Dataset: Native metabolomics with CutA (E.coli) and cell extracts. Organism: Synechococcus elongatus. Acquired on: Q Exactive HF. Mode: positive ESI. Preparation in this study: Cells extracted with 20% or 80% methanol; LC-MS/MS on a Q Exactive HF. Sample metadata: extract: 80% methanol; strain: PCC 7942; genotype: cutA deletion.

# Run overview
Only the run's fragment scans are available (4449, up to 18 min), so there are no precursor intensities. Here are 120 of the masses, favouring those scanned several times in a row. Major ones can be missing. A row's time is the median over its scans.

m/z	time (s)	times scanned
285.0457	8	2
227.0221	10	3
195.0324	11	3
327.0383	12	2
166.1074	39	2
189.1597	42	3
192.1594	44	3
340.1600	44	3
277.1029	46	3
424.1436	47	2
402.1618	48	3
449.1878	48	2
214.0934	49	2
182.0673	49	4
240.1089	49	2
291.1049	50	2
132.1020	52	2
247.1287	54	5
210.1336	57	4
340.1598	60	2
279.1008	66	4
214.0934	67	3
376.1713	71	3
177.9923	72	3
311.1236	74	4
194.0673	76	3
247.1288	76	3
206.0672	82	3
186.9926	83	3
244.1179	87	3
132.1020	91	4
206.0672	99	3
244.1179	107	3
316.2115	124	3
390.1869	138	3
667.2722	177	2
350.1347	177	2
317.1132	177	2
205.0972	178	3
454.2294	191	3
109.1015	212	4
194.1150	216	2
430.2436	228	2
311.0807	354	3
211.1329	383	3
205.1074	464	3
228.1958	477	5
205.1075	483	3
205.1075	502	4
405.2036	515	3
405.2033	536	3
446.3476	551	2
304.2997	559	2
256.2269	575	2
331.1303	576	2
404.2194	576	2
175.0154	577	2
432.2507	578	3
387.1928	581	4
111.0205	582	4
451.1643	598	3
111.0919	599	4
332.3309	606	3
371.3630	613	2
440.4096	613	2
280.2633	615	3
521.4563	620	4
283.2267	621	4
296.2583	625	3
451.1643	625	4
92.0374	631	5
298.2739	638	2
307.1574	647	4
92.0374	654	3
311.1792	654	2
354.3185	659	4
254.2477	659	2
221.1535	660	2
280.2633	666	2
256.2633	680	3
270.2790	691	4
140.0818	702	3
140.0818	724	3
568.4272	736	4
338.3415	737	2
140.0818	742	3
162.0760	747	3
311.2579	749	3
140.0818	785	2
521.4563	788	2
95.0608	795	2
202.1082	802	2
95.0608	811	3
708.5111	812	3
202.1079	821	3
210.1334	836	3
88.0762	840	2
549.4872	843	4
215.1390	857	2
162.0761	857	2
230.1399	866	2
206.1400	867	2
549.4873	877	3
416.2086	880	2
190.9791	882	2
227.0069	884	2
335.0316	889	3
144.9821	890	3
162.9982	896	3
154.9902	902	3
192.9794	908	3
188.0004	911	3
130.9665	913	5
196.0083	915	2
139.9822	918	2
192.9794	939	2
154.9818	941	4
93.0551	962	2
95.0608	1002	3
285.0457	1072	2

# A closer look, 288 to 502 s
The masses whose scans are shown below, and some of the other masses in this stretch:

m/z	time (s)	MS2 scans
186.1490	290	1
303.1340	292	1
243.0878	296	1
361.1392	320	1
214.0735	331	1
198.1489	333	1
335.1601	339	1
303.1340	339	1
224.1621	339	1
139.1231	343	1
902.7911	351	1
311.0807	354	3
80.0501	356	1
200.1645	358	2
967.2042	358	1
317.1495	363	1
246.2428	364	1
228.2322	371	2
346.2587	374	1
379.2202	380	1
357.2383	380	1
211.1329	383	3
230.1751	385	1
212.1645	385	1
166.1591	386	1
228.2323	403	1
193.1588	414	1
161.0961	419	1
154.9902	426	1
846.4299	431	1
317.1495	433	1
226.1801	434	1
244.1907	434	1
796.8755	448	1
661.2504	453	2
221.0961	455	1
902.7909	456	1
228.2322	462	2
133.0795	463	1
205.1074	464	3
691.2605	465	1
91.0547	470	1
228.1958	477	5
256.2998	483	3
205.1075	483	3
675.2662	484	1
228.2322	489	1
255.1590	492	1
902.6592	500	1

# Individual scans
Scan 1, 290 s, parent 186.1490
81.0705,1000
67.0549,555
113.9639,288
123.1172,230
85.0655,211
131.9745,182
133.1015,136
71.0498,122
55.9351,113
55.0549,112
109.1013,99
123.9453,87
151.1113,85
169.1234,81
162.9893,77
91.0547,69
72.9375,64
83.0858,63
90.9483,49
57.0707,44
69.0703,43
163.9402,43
Ion C10H20NO2+, likely [M+NH4]+ of C10H16O2; structure open. Estimated probability 0.75.
Peaks:
169.1234 C10H17O2+ (loss of NH3)
151.1113 C10H15O+ (loss of H2O + NH3)
133.1015 C10H13+ (loss of 2 H2O + NH3)
123.1172 C9H15+ (loss of CH5NO2)
109.1013 C8H13+ (loss of C2H7NO2)
91.0547 C7H7+
85.0655 C5H9O+
83.0858 C6H11+
81.0705 C6H9+
71.0498 C4H7O+
69.0703 C5H9+
67.0549 C5H7+
57.0707 C4H9+
55.0549 C4H7+

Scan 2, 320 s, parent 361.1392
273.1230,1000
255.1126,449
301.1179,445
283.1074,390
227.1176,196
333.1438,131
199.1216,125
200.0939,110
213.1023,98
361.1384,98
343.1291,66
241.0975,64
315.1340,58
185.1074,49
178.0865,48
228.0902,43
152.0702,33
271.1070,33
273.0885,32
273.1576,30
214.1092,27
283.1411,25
Ion C18H21N2O6+, likely [M+H]+ of C18H20N2O6; structure open.

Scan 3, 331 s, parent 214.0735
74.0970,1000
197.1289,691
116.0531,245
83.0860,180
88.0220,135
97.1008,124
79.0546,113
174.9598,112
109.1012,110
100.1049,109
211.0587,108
Small ions: 109.1012 C8H13+, 83.0860 C6H11+, 79.0546 C6H7+, 74.0970 C4H12N+.

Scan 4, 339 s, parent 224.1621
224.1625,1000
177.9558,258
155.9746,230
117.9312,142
Ion formula C11H23NNaO2+; adduct and structure open. This ion alone may not settle the call.

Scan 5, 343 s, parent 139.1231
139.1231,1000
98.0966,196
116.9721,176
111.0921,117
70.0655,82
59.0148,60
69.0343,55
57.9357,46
Tentative composition C8H15N2+. Estimated probability 0.60.
Peaks:
139.1231 C8H15N2+ precursor
111.0921 C6H11N2+ (loss of C2H4)
98.0966 C6H12N+ (loss of C2H3N)
70.0655 C4H8N+ (loss of C4H7N)

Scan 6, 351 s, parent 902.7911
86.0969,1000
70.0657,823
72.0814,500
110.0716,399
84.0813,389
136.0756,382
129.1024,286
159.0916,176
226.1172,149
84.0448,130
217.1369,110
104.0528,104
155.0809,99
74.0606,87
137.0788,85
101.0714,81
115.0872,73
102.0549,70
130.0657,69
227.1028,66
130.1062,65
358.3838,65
Small ions: 159.0916 C10H11N2+, 136.0756 C8H10NO+, 130.0657 C9H8N+, 129.1024 C6H13N2O+, 115.0872 C5H11N2O+, 110.0716 C5H8N3+, 102.0549 C4H8NO2+, 101.0714 C4H9N2O+, 86.0969 C5H12N+, 84.0813 C5H10N+, 84.0448 C4H6NO+, 74.0606 C3H8NO+, 72.0814 C4H10N+, 70.0657 C4H8N+.

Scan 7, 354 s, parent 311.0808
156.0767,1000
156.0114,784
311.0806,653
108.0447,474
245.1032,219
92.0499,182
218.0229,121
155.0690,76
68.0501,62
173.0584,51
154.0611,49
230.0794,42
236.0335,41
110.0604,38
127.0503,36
Sulfadimethoxine, C12H14N4O4S, [M+H]+, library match (level 2). SMILES COc1cc(NS(=O)(=O)c2ccc(N)cc2)nc(OC)n1 Ambiguous: Sulfadoxine (COc1ncnc(NS(=O)(=O)c2ccc(N)cc2)c1OC) fits too.
Peaks:
311.0806 C12H15N4O4S+ precursor
245.1032 C12H13N4O2+ (loss of H2O2S)
218.0229 C6H8N3O4S+ (loss of C6H7N)
156.0767 C6H10N3O2+
156.0114 C6H6NO2S+
154.0611 C6H8N3O2+
127.0503 C5H7N2O2+
110.0604 C6H8NO+
108.0447 C6H6NO+
92.0499 C6H6N+
68.0501 C4H6N+

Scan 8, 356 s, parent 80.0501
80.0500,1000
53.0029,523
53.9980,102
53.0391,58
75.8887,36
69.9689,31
Precursor loses HCN to 53.0391. Small ions: 53.0391 C4H5+.

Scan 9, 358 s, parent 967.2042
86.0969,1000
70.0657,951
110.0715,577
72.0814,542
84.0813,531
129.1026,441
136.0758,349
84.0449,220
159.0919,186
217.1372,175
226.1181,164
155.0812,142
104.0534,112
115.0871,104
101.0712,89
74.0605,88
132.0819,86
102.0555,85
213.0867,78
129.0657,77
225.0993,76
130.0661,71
Small ions: 159.0919 C10H11N2+, 136.0758 C8H10NO+, 129.1026 C6H13N2O+, 129.0657 C5H9N2O2+, 115.0871 C5H11N2O+, 110.0715 C5H8N3+, 102.0555 C4H8NO2+, 101.0712 C4H9N2O+, 86.0969 C5H12N+, 84.0813 C5H10N+, 84.0449 C4H6NO+, 74.0605 C3H8NO+, 72.0814 C4H10N+, 70.0657 C4H8N+.

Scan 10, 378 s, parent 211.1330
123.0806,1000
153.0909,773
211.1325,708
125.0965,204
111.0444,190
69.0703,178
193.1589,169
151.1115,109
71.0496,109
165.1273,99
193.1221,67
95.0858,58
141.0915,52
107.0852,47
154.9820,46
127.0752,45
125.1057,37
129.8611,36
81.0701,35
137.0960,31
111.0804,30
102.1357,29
Ion formula C12H19O3+; adduct and structure open. Estimated probability 1.00.
Peaks:
211.1325 C12H19O3+ precursor
193.1221 C12H17O2+ (loss of H2O)
165.1273 C11H17O+ (loss of CH2O2)
153.0909 C9H13O2+ (loss of C3H6O)
151.1115 C10H15O+ (loss of C2H4O2)
141.0915 C8H13O2+ (loss of C4H6O)
127.0752 C7H11O2+ (loss of C5H8O)
125.0965 C8H13O+ (loss of C4H6O2)
123.0806 C8H11O+ (loss of C4H8O2)
111.0444 C6H7O2+
107.0852 C8H11+
95.0858 C7H11+
71.0496 C4H7O+
69.0703 C5H9+

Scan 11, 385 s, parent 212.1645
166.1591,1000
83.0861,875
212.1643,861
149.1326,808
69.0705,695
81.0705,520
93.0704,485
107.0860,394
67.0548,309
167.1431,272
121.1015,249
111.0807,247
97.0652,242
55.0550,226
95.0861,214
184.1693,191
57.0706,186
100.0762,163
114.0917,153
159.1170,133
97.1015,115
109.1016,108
Level 3: related to the [M+H-H2O]+ ion of Dodecanedioic acid, O=C(O)CCCCCCCCCCC(=O)O, with +HN -O (-0.9840 Da). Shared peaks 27, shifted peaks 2. Ion formula C12H22NO2+. Most simply O replaced by NH (such as acid to amide), position undetermined. Treat the relationship as a lead only.
Peaks:
212.1643 C12H22NO2+ precursor
167.1431 C11H19O+ (loss of CH3NO)
166.1591 C11H20N+ (loss of CH2O2)
159.1170 C12H15+ (loss of 2 H2O + NH3)
149.1326 C11H17+ (loss of CH5NO2)
121.1015 C9H13+ (loss of C3H9NO2)
114.0917 C6H12NO+ (loss of C6H10O)
111.0807 C7H11O+
109.1016 C8H13+
107.0860 C8H11+
97.1015 C7H13+
97.0652 C6H9O+
95.0861 C7H11+
93.0704 C7H9+
83.0861 C6H11+
81.0705 C6H9+
69.0705 C5H9+
67.0548 C5H7+
57.0706 C4H9+
55.0550 C4H7+

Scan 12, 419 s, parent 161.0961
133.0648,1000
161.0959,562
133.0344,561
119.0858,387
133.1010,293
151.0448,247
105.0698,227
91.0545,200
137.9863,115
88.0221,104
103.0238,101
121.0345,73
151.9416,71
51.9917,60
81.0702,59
Ion formula C11H13O+; adduct and structure open. Estimated probability 0.99.
Candidates, with the chance of each:
Ethyl 3-phenylpropionate, CCOC(=O)CCc1ccccc1 as [M+H-H2O]+ 32%
3-(4-ethylphenyl)propanoic Acid, CCc1ccc(CCC(=O)O)cc1 as [M+H-H2O]+ 4%
1-(4-ethylphenyl)prop-2-en-1-one, C=CC(=O)c1ccc(CC)cc1 as [M+H]+ 4%
something else 60%
Peaks:
161.0959 C11H13O+ precursor
133.1010 C10H13+ (loss of CO)
133.0648 C9H9O+ (loss of C2H4)
119.0858 C9H11+ (loss of C2H2O)
105.0698 C8H9+ (loss of C3H4O)
91.0545 C7H7+ (loss of C4H6O)
81.0702 C6H9+ (loss of C5H4O)

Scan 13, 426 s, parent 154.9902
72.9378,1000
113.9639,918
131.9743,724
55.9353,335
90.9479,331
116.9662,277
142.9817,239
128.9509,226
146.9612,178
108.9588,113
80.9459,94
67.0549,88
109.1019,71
Likely inorganic or metal-containing ion. Estimated probability 0.80.

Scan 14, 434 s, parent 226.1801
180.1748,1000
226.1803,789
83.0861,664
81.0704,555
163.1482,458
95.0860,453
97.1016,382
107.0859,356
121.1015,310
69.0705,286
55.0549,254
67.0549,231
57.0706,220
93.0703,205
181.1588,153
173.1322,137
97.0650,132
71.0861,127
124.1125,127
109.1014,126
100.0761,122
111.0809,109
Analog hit: FA 13:1;O2 | [M+H-H2O]+ | delta -0.9840 | +HN -O. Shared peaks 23, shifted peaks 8. That gives C13H24NO2+. Most simply O replaced by NH (such as acid to amide), position undetermined. The link is tentative.
Peaks:
226.1803 C13H24NO2+ precursor
181.1588 C12H21O+ (loss of CH3NO)
180.1748 C12H22N+ (loss of CH2O2)
163.1482 C12H19+ (loss of CH5NO2)
124.1125 C8H14N+
121.1015 C9H13+
111.0809 C7H11O+
109.1014 C8H13+
107.0859 C8H11+
100.0761 C5H10NO+
97.1016 C7H13+
97.0650 C6H9O+
95.0860 C7H11+
93.0703 C7H9+
83.0861 C6H11+
81.0704 C6H9+
71.0861 C5H11+
69.0705 C5H9+
67.0549 C5H7+
57.0706 C4H9+
55.0549 C4H7+

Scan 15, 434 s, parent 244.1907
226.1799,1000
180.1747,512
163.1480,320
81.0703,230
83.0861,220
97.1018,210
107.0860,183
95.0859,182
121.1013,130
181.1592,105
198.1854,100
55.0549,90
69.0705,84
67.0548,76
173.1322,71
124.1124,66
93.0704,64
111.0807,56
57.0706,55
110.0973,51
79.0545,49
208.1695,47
Ion C13H26NO3+, likely [M+H]+ of C13H25NO3; structure open. Estimated probability 0.98.
Candidates for C13H25NO3 [M+H]+, with the chance of each:
13-amino-13-oxotridecanoic acid, NC(=O)CCCCCCCCCCCC(=O)O (in silico) 21%
something else 79%
Peaks:
226.1799 C13H24NO2+ (loss of H2O)
208.1695 C13H22NO+ (loss of 2 H2O)
198.1854 C12H24NO+ (loss of CH2O2)
181.1592 C12H21O+ (loss of CH5NO2)
180.1747 C12H22N+ (loss of CH2O2 + H2O)
173.1322 C13H17+
163.1480 C12H19+
124.1124 C8H14N+
121.1013 C9H13+
111.0807 C7H11O+
110.0973 C7H12N+
107.0860 C8H11+
97.1018 C7H13+
95.0859 C7H11+
93.0704 C7H9+
83.0861 C6H11+
81.0703 C6H9+
79.0545 C6H7+
69.0705 C5H9+
67.0548 C5H7+
57.0706 C4H9+
55.0549 C4H7+

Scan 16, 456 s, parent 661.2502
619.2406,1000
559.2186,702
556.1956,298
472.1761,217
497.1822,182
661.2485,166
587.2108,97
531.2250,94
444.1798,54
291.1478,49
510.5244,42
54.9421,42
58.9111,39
Ranked ion formulas (unconfirmed): C34H37N4O10+ 0.08. Precursor loses C2H2O to 619.2406.

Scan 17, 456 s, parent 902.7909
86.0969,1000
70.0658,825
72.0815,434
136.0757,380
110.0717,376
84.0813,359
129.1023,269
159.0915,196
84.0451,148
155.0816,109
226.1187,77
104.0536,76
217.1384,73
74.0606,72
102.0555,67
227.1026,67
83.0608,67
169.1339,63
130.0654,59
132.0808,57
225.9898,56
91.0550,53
Small ions: 169.1339 C9H17N2O+, 155.0816 C7H11N2O2+, 136.0757 C8H10NO+, 132.0808 C9H10N+, 130.0654 C9H8N+, 129.1023 C6H13N2O+, 110.0717 C5H8N3+, 102.0555 C4H8NO2+, 86.0969 C5H12N+, 84.0813 C5H10N+, 84.0451 C4H6NO+, 83.0608 C4H7N2+, 74.0606 C3H8NO+, 70.0658 C4H8N+.

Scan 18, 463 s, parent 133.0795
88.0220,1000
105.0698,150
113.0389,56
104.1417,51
Ion C5H13N2S+, likely [M+H]+ of C5H12N2S; structure open. Estimated probability 0.97.
Candidates for C5H12N2S [M+H]+, with the chance of each:
Tetramethylthiourea, CN(C)C(=S)N(C)C 19%
N,N'-Diethylthiourea, CCNC(=S)NCC 8%
something else 73%
Peaks:
88.0220 C3H6NS+ (loss of C2H7N)

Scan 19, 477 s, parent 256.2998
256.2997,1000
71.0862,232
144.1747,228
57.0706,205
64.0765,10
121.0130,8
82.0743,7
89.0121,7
Ion formula C17H38N+; adduct and structure open. Estimated probability 1.00.
Peaks:
256.2997 C17H38N+ precursor
144.1747 C9H22N+
71.0862 C5H11+
57.0706 C4H9+

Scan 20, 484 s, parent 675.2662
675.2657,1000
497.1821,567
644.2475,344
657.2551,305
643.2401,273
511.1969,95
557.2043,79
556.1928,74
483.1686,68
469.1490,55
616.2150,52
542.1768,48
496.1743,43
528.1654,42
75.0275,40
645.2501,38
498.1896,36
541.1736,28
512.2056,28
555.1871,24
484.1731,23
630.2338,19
Ranked ion formulas (unconfirmed): C35H39N4O10+ 0.36.

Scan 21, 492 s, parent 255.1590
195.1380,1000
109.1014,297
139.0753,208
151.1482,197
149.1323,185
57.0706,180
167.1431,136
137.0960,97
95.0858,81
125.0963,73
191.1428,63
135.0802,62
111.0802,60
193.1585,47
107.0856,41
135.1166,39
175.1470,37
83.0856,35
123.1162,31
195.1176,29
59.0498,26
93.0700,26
Ion C14H23O4+, likely [M+H]+ of C14H22O4; structure open. Estimated probability 0.91.
Peaks:
195.1380 C12H19O2+ (loss of C2H4O2)
193.1585 C13H21O+ (loss of CH2O3)
191.1428 C13H19O+ (loss of CH2O2 + H2O)
167.1431 C11H19O+ (loss of C3H4O3)
151.1482 C11H19+
149.1323 C11H17+
139.0753 C8H11O2+
137.0960 C9H13O+
135.0802 C9H11O+
125.0963 C8H13O+
111.0802 C7H11O+
109.1014 C8H13+
107.0856 C8H11+
95.0858 C7H11+
57.0706 C4H9+

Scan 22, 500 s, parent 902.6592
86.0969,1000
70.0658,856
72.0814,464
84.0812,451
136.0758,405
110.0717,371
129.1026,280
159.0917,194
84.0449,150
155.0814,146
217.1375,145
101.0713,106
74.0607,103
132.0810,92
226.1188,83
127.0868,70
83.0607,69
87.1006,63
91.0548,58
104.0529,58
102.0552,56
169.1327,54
Small ions: 159.0917 C10H11N2+, 155.0814 C7H11N2O2+, 136.0758 C8H10NO+, 132.0810 C9H10N+, 129.1026 C6H13N2O+, 127.0868 C6H11N2O+, 110.0717 C5H8N3+, 102.0552 C4H8NO2+, 101.0713 C4H9N2O+, 91.0548 C7H7+, 86.0969 C5H12N+, 84.0812 C5H10N+, 84.0449 C4H6NO+, 83.0607 C4H7N2+, 72.0814 C4H10N+, 70.0658 C4H8N+.

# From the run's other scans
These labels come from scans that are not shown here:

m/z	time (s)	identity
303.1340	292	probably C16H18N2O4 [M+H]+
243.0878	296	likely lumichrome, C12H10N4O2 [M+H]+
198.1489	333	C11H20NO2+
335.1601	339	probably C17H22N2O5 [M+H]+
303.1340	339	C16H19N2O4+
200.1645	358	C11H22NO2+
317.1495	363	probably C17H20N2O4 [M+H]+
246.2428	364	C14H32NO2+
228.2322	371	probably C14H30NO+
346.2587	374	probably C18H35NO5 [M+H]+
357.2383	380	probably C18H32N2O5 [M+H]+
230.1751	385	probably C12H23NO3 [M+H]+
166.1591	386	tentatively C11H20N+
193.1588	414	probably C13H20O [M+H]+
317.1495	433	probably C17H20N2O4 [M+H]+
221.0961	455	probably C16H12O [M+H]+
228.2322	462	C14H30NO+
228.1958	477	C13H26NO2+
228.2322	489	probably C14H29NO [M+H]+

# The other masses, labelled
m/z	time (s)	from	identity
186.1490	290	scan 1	probably C10H16O2 [M+NH4]+
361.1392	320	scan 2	probably C18H20N2O6 [M+H]+
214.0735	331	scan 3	no label
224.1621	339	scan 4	probably C11H23NNaO2+
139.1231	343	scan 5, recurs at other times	tentatively C8H15N2+ (perhaps background, or a peak's tail)
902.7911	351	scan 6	no label
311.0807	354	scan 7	putatively Sulfadimethoxine or an isomer, C12H14N4O4S [M+H]+, often an added standard
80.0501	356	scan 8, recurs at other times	no label (perhaps background, or a peak's tail)
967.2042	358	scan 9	no label
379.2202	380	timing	probably [M+Na]+ of the molecule that gives 357.2383 (C18H32N2O5)
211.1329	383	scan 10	C12H19O3+
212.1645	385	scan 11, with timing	probably [M+H-H2O]+ of the molecule that gives 230.1751 (C12H23NO3)
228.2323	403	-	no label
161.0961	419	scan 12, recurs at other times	C11H13O+ (perhaps background, or a peak's tail)
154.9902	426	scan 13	probably an inorganic or metal-containing ion
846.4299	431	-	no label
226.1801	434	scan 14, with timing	probably [M+H-H2O]+ of the molecule that gives 244.1907 (C13H25NO3)
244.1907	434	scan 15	probably C13H25NO3 [M+H]+
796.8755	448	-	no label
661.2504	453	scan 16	no label
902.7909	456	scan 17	no label
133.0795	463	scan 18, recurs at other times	probably C5H12N2S [M+H]+ (perhaps background, or a peak's tail)
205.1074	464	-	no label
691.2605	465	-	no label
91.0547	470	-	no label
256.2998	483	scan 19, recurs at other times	C17H38N+ (perhaps background, or a peak's tail)
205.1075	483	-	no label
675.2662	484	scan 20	no label
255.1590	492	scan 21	probably C14H22O4 [M+H]+
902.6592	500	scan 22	no label

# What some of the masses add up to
- At 380 s, 2 masses probably come from one molecule, C18H32N2O5: 357.2383 [M+H]+ and 379.2202 [M+Na]+.
- At 385 s, 2 masses probably come from one molecule, C12H23NO3: 230.1751 [M+H]+ and 212.1645 [M+H-H2O]+.
- At 434 s, 2 masses probably come from one molecule, C13H25NO3: 244.1907 [M+H]+ and 226.1801 [M+H-H2O]+.